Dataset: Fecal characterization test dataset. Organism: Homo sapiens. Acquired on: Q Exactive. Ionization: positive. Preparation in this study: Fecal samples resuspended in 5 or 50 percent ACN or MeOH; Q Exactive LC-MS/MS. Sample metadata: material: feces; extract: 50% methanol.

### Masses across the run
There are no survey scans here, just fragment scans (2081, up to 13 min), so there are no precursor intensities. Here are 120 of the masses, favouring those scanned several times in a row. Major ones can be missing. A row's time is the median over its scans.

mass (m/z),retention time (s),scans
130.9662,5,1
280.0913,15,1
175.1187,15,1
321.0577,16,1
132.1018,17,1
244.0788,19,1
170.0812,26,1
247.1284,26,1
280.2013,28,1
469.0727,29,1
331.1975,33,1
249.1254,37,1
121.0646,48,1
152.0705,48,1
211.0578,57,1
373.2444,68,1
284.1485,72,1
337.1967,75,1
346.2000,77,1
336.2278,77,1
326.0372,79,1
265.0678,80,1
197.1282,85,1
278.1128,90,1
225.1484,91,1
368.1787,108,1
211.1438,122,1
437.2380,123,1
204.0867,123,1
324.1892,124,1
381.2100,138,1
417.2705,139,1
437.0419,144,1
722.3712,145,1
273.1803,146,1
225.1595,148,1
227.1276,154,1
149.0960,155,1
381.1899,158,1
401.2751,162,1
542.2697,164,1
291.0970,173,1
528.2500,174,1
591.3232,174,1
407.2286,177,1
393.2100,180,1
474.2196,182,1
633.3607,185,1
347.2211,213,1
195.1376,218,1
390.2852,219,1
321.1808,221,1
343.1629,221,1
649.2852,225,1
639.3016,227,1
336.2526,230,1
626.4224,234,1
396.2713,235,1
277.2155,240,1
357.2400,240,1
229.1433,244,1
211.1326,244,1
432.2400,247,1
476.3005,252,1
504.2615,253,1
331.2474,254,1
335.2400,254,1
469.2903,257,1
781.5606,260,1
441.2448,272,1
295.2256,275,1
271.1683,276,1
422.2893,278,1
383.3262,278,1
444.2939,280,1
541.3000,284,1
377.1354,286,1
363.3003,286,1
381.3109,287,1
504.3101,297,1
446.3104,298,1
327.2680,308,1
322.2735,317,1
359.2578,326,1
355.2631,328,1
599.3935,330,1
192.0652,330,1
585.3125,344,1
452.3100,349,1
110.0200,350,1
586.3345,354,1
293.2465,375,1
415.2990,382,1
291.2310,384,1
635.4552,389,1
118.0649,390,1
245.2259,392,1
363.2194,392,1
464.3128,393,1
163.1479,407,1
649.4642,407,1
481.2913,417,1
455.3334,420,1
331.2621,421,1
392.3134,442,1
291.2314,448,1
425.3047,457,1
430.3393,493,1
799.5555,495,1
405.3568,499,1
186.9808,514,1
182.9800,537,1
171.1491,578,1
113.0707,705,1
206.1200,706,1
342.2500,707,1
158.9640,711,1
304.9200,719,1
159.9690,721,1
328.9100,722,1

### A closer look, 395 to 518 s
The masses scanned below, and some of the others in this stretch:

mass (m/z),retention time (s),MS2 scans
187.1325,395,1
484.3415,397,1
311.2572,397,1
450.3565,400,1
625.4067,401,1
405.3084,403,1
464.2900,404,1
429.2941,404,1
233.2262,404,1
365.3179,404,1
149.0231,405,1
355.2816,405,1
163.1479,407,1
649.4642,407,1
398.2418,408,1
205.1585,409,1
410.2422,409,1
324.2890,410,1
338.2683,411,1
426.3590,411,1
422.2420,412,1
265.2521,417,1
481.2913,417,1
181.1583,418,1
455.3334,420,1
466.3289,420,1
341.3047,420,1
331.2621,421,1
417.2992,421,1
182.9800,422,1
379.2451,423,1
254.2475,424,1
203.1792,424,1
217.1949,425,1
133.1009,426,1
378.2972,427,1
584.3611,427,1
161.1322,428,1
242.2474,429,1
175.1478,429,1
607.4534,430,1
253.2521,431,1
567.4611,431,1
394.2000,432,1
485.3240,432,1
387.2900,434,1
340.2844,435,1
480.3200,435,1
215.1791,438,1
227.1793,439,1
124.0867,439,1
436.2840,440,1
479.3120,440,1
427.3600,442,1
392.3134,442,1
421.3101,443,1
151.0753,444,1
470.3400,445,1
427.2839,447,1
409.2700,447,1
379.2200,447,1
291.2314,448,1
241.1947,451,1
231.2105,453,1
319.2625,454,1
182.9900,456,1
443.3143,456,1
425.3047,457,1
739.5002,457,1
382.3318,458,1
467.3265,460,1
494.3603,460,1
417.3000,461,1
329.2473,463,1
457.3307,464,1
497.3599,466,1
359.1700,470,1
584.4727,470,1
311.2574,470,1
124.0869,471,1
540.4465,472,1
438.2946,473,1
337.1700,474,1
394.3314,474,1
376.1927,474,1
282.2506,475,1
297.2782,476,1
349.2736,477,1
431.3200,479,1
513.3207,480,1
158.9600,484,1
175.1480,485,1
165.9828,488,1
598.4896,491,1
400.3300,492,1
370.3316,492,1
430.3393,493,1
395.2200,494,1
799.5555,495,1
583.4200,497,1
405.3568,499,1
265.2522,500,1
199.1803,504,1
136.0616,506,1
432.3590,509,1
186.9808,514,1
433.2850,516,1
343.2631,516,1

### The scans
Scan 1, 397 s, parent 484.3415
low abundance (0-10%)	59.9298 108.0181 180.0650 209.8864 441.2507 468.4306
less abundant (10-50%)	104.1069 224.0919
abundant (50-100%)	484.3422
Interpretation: Best ion formula, uncertain: C30H46NO4+.
Fragment ions:
104.1069: C5H14NO+
180.0650: C9H10NO3+
224.0919: C11H14NO4+
484.3422: C30H46NO4+ precursor

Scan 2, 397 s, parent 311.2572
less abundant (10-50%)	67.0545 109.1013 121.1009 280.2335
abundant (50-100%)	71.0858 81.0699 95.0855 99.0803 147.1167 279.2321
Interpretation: A weak lead: FA 18:2;O methyl ester, C19H34O3, [M+H]+.
Fragment ions:
67.0545: C5H7+
71.0858: C5H11+
81.0699: C6H9+
95.0855: C7H11+
99.0803: C6H11O+
109.1013: C8H13+
121.1009: C9H13+
147.1167: C11H15+
279.2321: C18H31O2+

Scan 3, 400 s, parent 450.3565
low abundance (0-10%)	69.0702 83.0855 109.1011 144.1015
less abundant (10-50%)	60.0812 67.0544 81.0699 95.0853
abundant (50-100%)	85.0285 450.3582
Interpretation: The ion is C27H48NO4+.
Fragment ions:
60.0812: C3H10N+
67.0544: C5H7+
69.0702: C5H9+
81.0699: C6H9+
83.0855: C6H11+
85.0285: C4H5O2+
95.0853: C7H11+
109.1011: C8H13+
144.1015: C7H14NO2+
450.3582: C27H48NO4+ precursor

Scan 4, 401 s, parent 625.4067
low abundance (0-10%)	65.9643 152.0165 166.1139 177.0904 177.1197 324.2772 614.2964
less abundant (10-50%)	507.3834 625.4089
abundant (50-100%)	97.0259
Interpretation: Candidate ion formulas, none certain: C36H58NaO7+, score 0.20.

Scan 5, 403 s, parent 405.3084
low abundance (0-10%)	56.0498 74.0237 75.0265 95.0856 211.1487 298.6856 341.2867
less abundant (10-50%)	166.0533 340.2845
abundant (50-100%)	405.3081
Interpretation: Small ions: 95.0856 C7H11+, 74.0237 C2H4NO2+, 56.0498 C3H6N+.

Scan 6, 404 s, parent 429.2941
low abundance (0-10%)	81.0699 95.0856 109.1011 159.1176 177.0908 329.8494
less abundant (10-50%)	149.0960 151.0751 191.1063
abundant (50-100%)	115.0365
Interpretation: Small ions: 149.0960 C10H13O+, 109.1011 C8H13+, 95.0856 C7H11+, 81.0699 C6H9+.

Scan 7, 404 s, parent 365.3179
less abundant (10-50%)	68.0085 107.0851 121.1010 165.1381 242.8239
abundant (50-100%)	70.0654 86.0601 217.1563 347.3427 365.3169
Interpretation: Best ion formula, uncertain: C22H41N2O2+.
Fragment ions:
70.0654: C4H8N+
86.0601: C4H8NO+
107.0851: C8H11+
121.1010: C9H13+
165.1381: C10H17N2+
365.3169: C22H41N2O2+ precursor

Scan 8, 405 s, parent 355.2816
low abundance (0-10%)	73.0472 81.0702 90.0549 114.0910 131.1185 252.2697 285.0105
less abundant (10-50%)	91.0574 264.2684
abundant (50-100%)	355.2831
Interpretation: Best ion formula, uncertain: C21H39O4+.

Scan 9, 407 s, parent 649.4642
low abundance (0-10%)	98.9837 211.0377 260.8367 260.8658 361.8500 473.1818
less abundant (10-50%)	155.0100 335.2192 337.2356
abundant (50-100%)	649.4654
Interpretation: Best ion formula, uncertain: C36H66NaO8+.
Fragment ions:
335.2192: C18H32NaO4+
337.2356: C18H34NaO4+
649.4654: C36H66NaO8+ precursor

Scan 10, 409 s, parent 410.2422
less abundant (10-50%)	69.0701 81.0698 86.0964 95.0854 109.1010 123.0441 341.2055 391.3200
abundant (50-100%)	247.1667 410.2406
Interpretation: Small ions: 123.0441 C7H7O2+, 109.1010 C8H13+, 95.0854 C7H11+, 86.0964 C5H12N+, 81.0698 C6H9+, 69.0701 C5H9+. Often a marker: 86.0964 (leucine or isoleucine immonium); isomers are possible.

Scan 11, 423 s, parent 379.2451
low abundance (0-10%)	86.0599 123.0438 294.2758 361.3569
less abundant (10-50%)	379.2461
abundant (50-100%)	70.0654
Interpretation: Small ions: 86.0599 C4H8NO+, 70.0654 C4H8N+. Often a marker: 70.0654 (proline immonium); isomers are possible.

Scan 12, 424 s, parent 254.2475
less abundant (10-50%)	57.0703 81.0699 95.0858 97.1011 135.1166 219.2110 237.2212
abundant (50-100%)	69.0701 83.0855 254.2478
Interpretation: Ion C16H32NO+, likely [M+H]+ of C16H31NO; structure open.
Fragment ions:
57.0703: C4H9+
69.0701: C5H9+
81.0699: C6H9+
83.0855: C6H11+
95.0858: C7H11+
97.1011: C7H13+
135.1166: C10H15+
219.2110: C16H27+
237.2212: C16H29O+
254.2478: C16H32NO+ precursor

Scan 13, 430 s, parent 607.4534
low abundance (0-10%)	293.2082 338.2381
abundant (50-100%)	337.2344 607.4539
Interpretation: Best ion formula, uncertain: C34H64NaO7+.
Fragment ions:
293.2082: C16H30NaO3+
337.2344: C18H34NaO4+
607.4539: C34H64NaO7+ precursor

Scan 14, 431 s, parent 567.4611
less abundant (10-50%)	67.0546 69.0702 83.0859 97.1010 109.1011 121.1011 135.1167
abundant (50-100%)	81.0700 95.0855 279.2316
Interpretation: Best ion formula, uncertain: C34H63O6+.
Fragment ions:
67.0546: C5H7+
69.0702: C5H9+
81.0700: C6H9+
83.0859: C6H11+
95.0855: C7H11+
97.1010: C7H13+
109.1011: C8H13+
121.1011: C9H13+
135.1167: C10H15+
279.2316: C18H31O2+

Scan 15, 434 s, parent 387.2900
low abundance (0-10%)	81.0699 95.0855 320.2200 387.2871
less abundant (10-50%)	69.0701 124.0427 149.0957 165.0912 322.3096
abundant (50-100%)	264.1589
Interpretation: Best ion formula, uncertain: C25H39O3+. A better scan would help confirm this. Some main peaks are unassigned, so the spectrum may be mixed.

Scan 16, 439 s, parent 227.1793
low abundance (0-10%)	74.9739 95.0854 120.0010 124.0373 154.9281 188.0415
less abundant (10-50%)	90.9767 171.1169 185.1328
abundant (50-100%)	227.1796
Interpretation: The ion is C17H23+. A better scan would help confirm this.
Fragment ions:
95.0854: C7H11+
171.1169: C13H15+
185.1328: C14H17+
227.1796: C17H23+ precursor

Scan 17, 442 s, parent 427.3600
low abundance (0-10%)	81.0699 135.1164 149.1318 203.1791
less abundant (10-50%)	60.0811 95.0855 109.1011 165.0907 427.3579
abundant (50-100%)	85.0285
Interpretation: Small ions: 149.1318 C11H17+, 135.1164 C10H15+, 109.1011 C8H13+, 95.0855 C7H11+, 85.0285 C4H5O2+, 81.0699 C6H9+, 60.0811 C3H10N+. Often a marker: 85.0285 (the acylcarnitine marker); isomers are possible.

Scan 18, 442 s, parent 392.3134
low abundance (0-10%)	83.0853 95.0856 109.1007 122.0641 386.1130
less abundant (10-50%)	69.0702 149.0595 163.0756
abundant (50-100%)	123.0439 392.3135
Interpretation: Small ions: 123.0439 C7H7O2+, 109.1007 C8H13+, 95.0856 C7H11+, 83.0853 C6H11+, 69.0702 C5H9+.

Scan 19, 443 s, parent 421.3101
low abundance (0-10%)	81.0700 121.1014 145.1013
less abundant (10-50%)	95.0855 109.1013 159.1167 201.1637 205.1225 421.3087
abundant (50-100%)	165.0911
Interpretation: Best ion formula, uncertain: C29H41O2+.
Candidates, with the chance of each:
CC(C)=CCCC(C)=CC=CC(C)=CC=CC1(C)CCc2c(C)c(O)c(C)c(C)c2O1 as [M+H]+ 19%
COc1cc(C)c(OC)c(CC=C(C)CC(O)C=C(C)CCC=C(C)C(O)CC=C(C)C)c1 as [M+H-2H2O]+ (in silico) 5%
CC(=CCCC(C)=CCCC1(C)CCc2c(C)c(O)c(C)c(C)c2O1)CCC=C(CO)CO as [M+H-2H2O]+ 3%
something else 73%
Fragment ions:
81.0700: C6H9+
95.0855: C7H11+
109.1013: C8H13+
121.1014: C9H13+
145.1013: C11H13+
159.1167: C12H15+
165.0911: C10H13O2+
201.1637: C15H21+
205.1225: C13H17O2+
421.3087: C29H41O2+ precursor

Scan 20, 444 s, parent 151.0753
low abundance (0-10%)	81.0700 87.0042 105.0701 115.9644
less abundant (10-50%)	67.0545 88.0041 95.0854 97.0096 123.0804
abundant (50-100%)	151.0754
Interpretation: The ion is C9H11O2+. A better scan would help confirm this.
Fragment ions:
67.0545: C5H7+
81.0700: C6H9+
95.0854: C7H11+
105.0701: C8H9+
123.0804: C8H11O+
151.0754: C9H11O2+ precursor

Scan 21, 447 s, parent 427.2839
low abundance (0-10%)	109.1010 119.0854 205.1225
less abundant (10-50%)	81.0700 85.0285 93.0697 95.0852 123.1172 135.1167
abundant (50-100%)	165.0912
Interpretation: Best ion formula, uncertain: C27H39O4+.
Fragment ions:
81.0700: C6H9+
85.0285: C4H5O2+
93.0697: C7H9+
95.0852: C7H11+
109.1010: C8H13+
119.0854: C9H11+
123.1172: C9H15+
135.1167: C10H15+
165.0912: C10H13O2+
205.1225: C13H17O2+

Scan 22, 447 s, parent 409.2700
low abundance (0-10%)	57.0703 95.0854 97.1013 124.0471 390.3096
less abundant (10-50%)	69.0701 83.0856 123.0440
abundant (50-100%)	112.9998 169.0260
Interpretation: Ion C20H42O6P+, likely [M+H]+ of C20H41O6P; structure open.
Candidates for C20H41O6P [M+H]+, with the chance of each:
CCCCCCCCCCCCCCCC1OCC(COP(=O)(O)OC)O1 (in silico) 19%
something else 81%
Fragment ions:
57.0703: C4H9+
69.0701: C5H9+
83.0856: C6H11+
95.0854: C7H11+
97.1013: C7H13+
112.9998: CH6O4P+
123.0440: C7H7O2+
169.0260: C4H10O5P+

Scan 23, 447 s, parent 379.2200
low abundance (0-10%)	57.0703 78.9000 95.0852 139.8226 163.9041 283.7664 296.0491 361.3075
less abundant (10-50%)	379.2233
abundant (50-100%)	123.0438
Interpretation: Small ions: 123.0438 C7H7O2+, 95.0852 C7H11+, 57.0703 C4H9+.

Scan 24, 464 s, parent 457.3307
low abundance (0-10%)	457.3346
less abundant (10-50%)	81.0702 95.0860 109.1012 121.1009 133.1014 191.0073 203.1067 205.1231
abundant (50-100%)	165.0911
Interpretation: Best ion formula, uncertain: C29H45O4+. Class: Prenol lipids.
Fragment ions:
81.0702: C6H9+
95.0860: C7H11+
109.1012: C8H13+
121.1009: C9H13+
133.1014: C10H13+
165.0911: C10H13O2+
203.1067: C13H15O2+
205.1231: C13H17O2+
457.3346: C29H45O4+ precursor

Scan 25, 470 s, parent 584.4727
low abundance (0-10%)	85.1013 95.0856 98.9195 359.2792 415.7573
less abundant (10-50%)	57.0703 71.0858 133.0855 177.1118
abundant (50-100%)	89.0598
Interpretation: Tentatively CCCCCCCCCCCCCCOCCOCCOCCOCCOCCOCCOCCOCCO or a related isomer (C30H62O9, [M+NH4]+).
Fragment ions:
57.0703: C4H9+
71.0858: C5H11+
85.1013: C6H13+
89.0598: C4H9O2+
95.0856: C7H11+
133.0855: C6H13O3+
177.1118: C8H17O4+

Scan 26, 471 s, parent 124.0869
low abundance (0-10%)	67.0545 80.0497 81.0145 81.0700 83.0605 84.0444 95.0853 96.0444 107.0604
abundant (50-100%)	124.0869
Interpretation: The ion is C6H10N3+.
Fragment ions:
67.0545: C5H7+
80.0497: C5H6N+
83.0605: C4H7N2+
107.0604: C6H7N2+
124.0869: C6H10N3+ precursor

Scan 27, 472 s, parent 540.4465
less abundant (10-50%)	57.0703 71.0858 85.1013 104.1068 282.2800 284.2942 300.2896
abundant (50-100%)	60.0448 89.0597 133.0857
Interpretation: Best ion formula, uncertain: C28H62NO8+. The call may need more than this one scan.
Fragment ions:
57.0703: C4H9+
71.0858: C5H11+
85.1013: C6H13+
282.2800: C18H36NO+
284.2942: C18H38NO+

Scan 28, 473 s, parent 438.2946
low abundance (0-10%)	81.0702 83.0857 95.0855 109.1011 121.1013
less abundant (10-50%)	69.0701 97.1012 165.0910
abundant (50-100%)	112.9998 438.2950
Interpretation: Small ions: 121.1013 C9H13+, 109.1011 C8H13+, 97.1012 C7H13+, 95.0855 C7H11+, 83.0857 C6H11+, 81.0702 C6H9+, 69.0701 C5H9+.

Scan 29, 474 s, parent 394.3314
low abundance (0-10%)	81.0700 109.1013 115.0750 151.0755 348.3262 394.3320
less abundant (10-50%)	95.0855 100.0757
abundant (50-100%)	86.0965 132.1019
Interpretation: A weak lead: FA 18:2 amide of leucine, C24H43NO3, [M+H]+.
Fragment ions:
81.0700: C6H9+
86.0965: C5H12N+
95.0855: C7H11+
100.0757: C5H10NO+
115.0750: C6H11O2+
132.1019: C6H14NO2+
151.0755: C9H11O2+
394.3320: C24H44NO3+ precursor

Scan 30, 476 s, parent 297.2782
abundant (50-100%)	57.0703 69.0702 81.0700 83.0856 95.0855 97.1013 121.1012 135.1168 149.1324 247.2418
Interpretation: A weak lead: FA 18:1 methyl ester, C19H36O2, [M+H]+.
Fragment ions:
57.0703: C4H9+
69.0702: C5H9+
81.0700: C6H9+
83.0856: C6H11+
95.0855: C7H11+
97.1013: C7H13+
121.1012: C9H13+
135.1168: C10H15+
149.1324: C11H17+
247.2418: C18H31+

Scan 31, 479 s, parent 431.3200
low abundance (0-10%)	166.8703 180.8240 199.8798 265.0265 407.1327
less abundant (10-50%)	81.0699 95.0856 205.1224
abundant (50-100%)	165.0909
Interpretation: Small ions: 95.0856 C7H11+, 81.0699 C6H9+.

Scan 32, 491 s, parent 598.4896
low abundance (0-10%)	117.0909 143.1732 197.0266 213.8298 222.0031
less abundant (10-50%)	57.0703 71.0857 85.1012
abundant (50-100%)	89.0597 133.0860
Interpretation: Tentatively CCCCCCCCCCCCCCCOCCOCCOCCOCCOCCOCCOCCOCCO or a related isomer (C31H64O9, [M+NH4]+).
Fragment ions:
57.0703: C4H9+
71.0857: C5H11+
85.1012: C6H13+
117.0909: C6H13O2+

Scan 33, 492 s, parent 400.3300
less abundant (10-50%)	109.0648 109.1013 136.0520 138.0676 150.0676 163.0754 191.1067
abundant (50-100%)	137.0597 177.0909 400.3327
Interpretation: Small ions: 109.1013 C8H13+, 109.0648 C7H9O+.

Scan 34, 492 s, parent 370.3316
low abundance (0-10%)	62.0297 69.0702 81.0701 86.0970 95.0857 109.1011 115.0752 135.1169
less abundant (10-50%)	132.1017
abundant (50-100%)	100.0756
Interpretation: [M+H]+ of C22H43NO3; probably 6-(hexadecanoylamino)hexanoic acid, CCCCCCCCCCCCCCCC(=O)NCCCCCC(=O)O or a near isomer.
Fragment ions:
69.0702: C5H9+
81.0701: C6H9+
86.0970: C5H12N+
95.0857: C7H11+
100.0756: C5H10NO+
109.1011: C8H13+
115.0752: C6H11O2+
132.1017: C6H14NO2+
135.1169: C10H15+

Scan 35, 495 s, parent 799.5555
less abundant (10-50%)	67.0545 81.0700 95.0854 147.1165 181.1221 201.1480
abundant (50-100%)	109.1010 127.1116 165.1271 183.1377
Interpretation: Small ions: 165.1271 C11H17O+, 147.1165 C11H15+, 127.1116 C8H15O+, 109.1010 C8H13+, 95.0854 C7H11+, 81.0700 C6H9+, 67.0545 C5H7+.

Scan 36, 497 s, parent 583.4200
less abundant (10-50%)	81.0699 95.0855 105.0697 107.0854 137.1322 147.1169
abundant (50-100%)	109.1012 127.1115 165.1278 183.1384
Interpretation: Candidate ion formulas, none certain: C33H59O8+, score 0.82. The first would be C33H58O8 as [M+H]+. Assuming C33H59O8+: fragment formulas: 183.1384 C11H19O2+, 165.1278 C11H17O+, 147.1169 C11H15+, 137.1322 C10H17+, 127.1115 C8H15O+, 109.1012 C8H13+, 107.0854 C8H11+, 105.0697 C8H9+, 95.0855 C7H11+, 81.0699 C6H9+.

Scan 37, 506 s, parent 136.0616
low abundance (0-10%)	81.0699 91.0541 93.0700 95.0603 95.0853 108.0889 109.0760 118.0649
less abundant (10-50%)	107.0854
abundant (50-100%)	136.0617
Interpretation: Best ion formula, uncertain: C5H6N5+. The call may need more than this one scan.

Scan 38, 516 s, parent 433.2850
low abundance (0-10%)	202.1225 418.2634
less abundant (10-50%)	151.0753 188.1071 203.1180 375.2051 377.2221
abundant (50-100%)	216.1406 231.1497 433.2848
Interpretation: Likely CCOc1ccc2c(c1)C(C)=CC(C)(C)N2c1cc(OCC)cc2c1NC(C)(C)C=C2C (C28H36N2O2, [M+H]+). Class: Quinolines and derivatives.
Candidates for C28H36N2O2 [M+H]+, with the chance of each:
CCOc1ccc2c(c1)C(C)=CC(C)(C)N2c1cc(OCC)cc2c1NC(C)(C)C=C2C 77%
CCOc1ccc2c(c1)C(C)=CC(C)(C)N2c1c(OCC)ccc2c1C(C)=CC(C)(C)N2 4%
something else 19%
Fragment ions:
151.0753: C9H11O2+
188.1071: C12H14NO+
202.1225: C13H16NO+
203.1180: C12H15N2O+
231.1497: C14H19N2O+
375.2051: C24H27N2O2+
377.2221: C24H29N2O2+
433.2848: C28H37N2O2+ precursor

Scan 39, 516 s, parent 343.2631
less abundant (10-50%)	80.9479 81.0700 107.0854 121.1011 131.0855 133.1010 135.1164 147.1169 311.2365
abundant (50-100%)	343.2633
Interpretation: A weak lead: FA 22:6 methyl ester, C23H34O2, [M+H]+.
Fragment ions:
81.0700: C6H9+
107.0854: C8H11+
121.1011: C9H13+
131.0855: C10H11+
133.1010: C10H13+
135.1164: C10H15+
147.1169: C11H15+
311.2365: C22H31O+
343.2633: C23H35O2+ precursor

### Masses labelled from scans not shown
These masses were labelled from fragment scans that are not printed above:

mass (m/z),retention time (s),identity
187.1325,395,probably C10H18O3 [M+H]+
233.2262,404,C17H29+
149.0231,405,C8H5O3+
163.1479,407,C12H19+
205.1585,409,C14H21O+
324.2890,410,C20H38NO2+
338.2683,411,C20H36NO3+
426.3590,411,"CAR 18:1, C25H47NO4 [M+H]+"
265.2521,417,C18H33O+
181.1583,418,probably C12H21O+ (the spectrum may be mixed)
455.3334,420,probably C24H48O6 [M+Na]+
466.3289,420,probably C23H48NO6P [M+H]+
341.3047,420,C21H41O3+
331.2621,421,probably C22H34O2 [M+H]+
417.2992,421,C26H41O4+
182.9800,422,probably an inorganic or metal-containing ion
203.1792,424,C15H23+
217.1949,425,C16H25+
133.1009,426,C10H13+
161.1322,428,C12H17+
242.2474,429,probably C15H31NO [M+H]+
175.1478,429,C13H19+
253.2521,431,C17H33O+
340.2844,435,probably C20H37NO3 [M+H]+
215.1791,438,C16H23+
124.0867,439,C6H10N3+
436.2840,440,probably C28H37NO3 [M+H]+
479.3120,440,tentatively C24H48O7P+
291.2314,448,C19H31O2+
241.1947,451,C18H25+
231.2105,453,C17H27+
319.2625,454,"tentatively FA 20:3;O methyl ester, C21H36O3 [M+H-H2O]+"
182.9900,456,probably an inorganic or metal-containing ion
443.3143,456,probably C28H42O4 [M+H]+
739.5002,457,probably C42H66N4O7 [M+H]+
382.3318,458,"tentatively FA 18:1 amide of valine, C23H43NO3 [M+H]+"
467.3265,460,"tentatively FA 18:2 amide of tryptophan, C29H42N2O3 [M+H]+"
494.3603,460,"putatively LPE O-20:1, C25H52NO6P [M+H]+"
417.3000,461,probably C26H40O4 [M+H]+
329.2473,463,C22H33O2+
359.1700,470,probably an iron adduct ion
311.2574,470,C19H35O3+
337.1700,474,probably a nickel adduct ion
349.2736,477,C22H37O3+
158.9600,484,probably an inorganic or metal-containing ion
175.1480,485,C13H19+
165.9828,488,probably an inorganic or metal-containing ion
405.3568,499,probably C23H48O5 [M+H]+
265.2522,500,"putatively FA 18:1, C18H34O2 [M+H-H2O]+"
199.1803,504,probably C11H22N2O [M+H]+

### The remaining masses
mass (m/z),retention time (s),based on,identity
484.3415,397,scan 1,tentatively C30H46NO4+
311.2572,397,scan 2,"tentatively FA 18:2;O methyl ester, C19H34O3 [M+H]+"
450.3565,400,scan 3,C27H48NO4+
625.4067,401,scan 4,unknown
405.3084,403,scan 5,unknown
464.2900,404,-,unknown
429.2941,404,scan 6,unknown
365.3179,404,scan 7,tentatively C22H41N2O2+
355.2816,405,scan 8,tentatively C21H39O4+
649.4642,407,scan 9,tentatively C36H66NaO8+
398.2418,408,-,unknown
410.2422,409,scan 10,unknown
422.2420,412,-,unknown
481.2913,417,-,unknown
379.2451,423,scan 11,unknown
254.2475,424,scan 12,probably C16H31NO [M+H]+
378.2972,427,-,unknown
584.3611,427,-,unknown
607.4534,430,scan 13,tentatively C34H64NaO7+
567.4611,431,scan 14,tentatively C34H63O6+
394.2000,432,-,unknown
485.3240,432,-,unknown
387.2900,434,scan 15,tentatively C25H39O3+ (the spectrum may be mixed)
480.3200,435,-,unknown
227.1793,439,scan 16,probably C17H23+
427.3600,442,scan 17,unknown
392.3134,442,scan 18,unknown
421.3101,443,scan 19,tentatively C29H41O2+
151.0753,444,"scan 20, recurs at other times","probably C9H11O2+ (perhaps background, or a peak's tail)"
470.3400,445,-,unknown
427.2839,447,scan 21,tentatively C27H39O4+
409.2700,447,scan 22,probably C20H41O6P [M+H]+
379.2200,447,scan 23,unknown
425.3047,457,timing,probably [M+H-H2O]+ of the molecule that gives 443.3143 (C28H42O4)
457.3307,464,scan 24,tentatively C29H45O4+
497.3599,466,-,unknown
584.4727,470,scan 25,"tentatively CCCCCCCCCCCCCCOCCOCCOCCOCCOCCOCCOCCOCCO or an isomer, C30H62O9 [M+NH4]+, usually a lab contaminant"
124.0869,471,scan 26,C6H10N3+
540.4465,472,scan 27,tentatively C28H62NO8+
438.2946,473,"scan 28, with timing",probably [M+2Na-H]+ of the molecule that gives 394.3314 (tentatively FA 18:2 amide of leucine)
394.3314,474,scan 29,"tentatively FA 18:2 amide of leucine, C24H43NO3 [M+H]+"
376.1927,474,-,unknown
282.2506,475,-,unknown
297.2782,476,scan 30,"tentatively FA 18:1 methyl ester, C19H36O2 [M+H]+"
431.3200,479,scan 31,unknown
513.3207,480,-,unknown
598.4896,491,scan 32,"tentatively CCCCCCCCCCCCCCCOCCOCCOCCOCCOCCOCCOCCOCCO or an isomer, C31H64O9 [M+NH4]+, usually a lab contaminant"
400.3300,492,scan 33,unknown
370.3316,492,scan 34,"likely 6-(hexadecanoylamino)hexanoic acid or an isomer, C22H43NO3 [M+H]+"
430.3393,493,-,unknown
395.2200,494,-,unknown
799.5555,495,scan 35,unknown
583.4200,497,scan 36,unknown
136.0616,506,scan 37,tentatively C5H6N5+
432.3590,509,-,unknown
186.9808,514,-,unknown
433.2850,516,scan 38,"likely CCOc1ccc2c(c1)C(C)=CC(C)(C)N2c1cc(OCC)cc2c1NC(C)(C)C=C2C, C28H36N2O2 [M+H]+, usually a lab contaminant"
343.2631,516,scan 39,"tentatively FA 22:6 methyl ester, C23H34O2 [M+H]+"

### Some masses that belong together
- At 456 s, 2 masses probably come from one molecule, C28H42O4: 443.3143 [M+H]+ and 425.3047 [M+H-H2O]+.
- At 474 s, 2 masses probably come from one molecule, tentatively FA 18:2 amide of leucine (C24H43NO3): 394.3314 [M+H]+ and 438.2946 [M+2Na-H]+.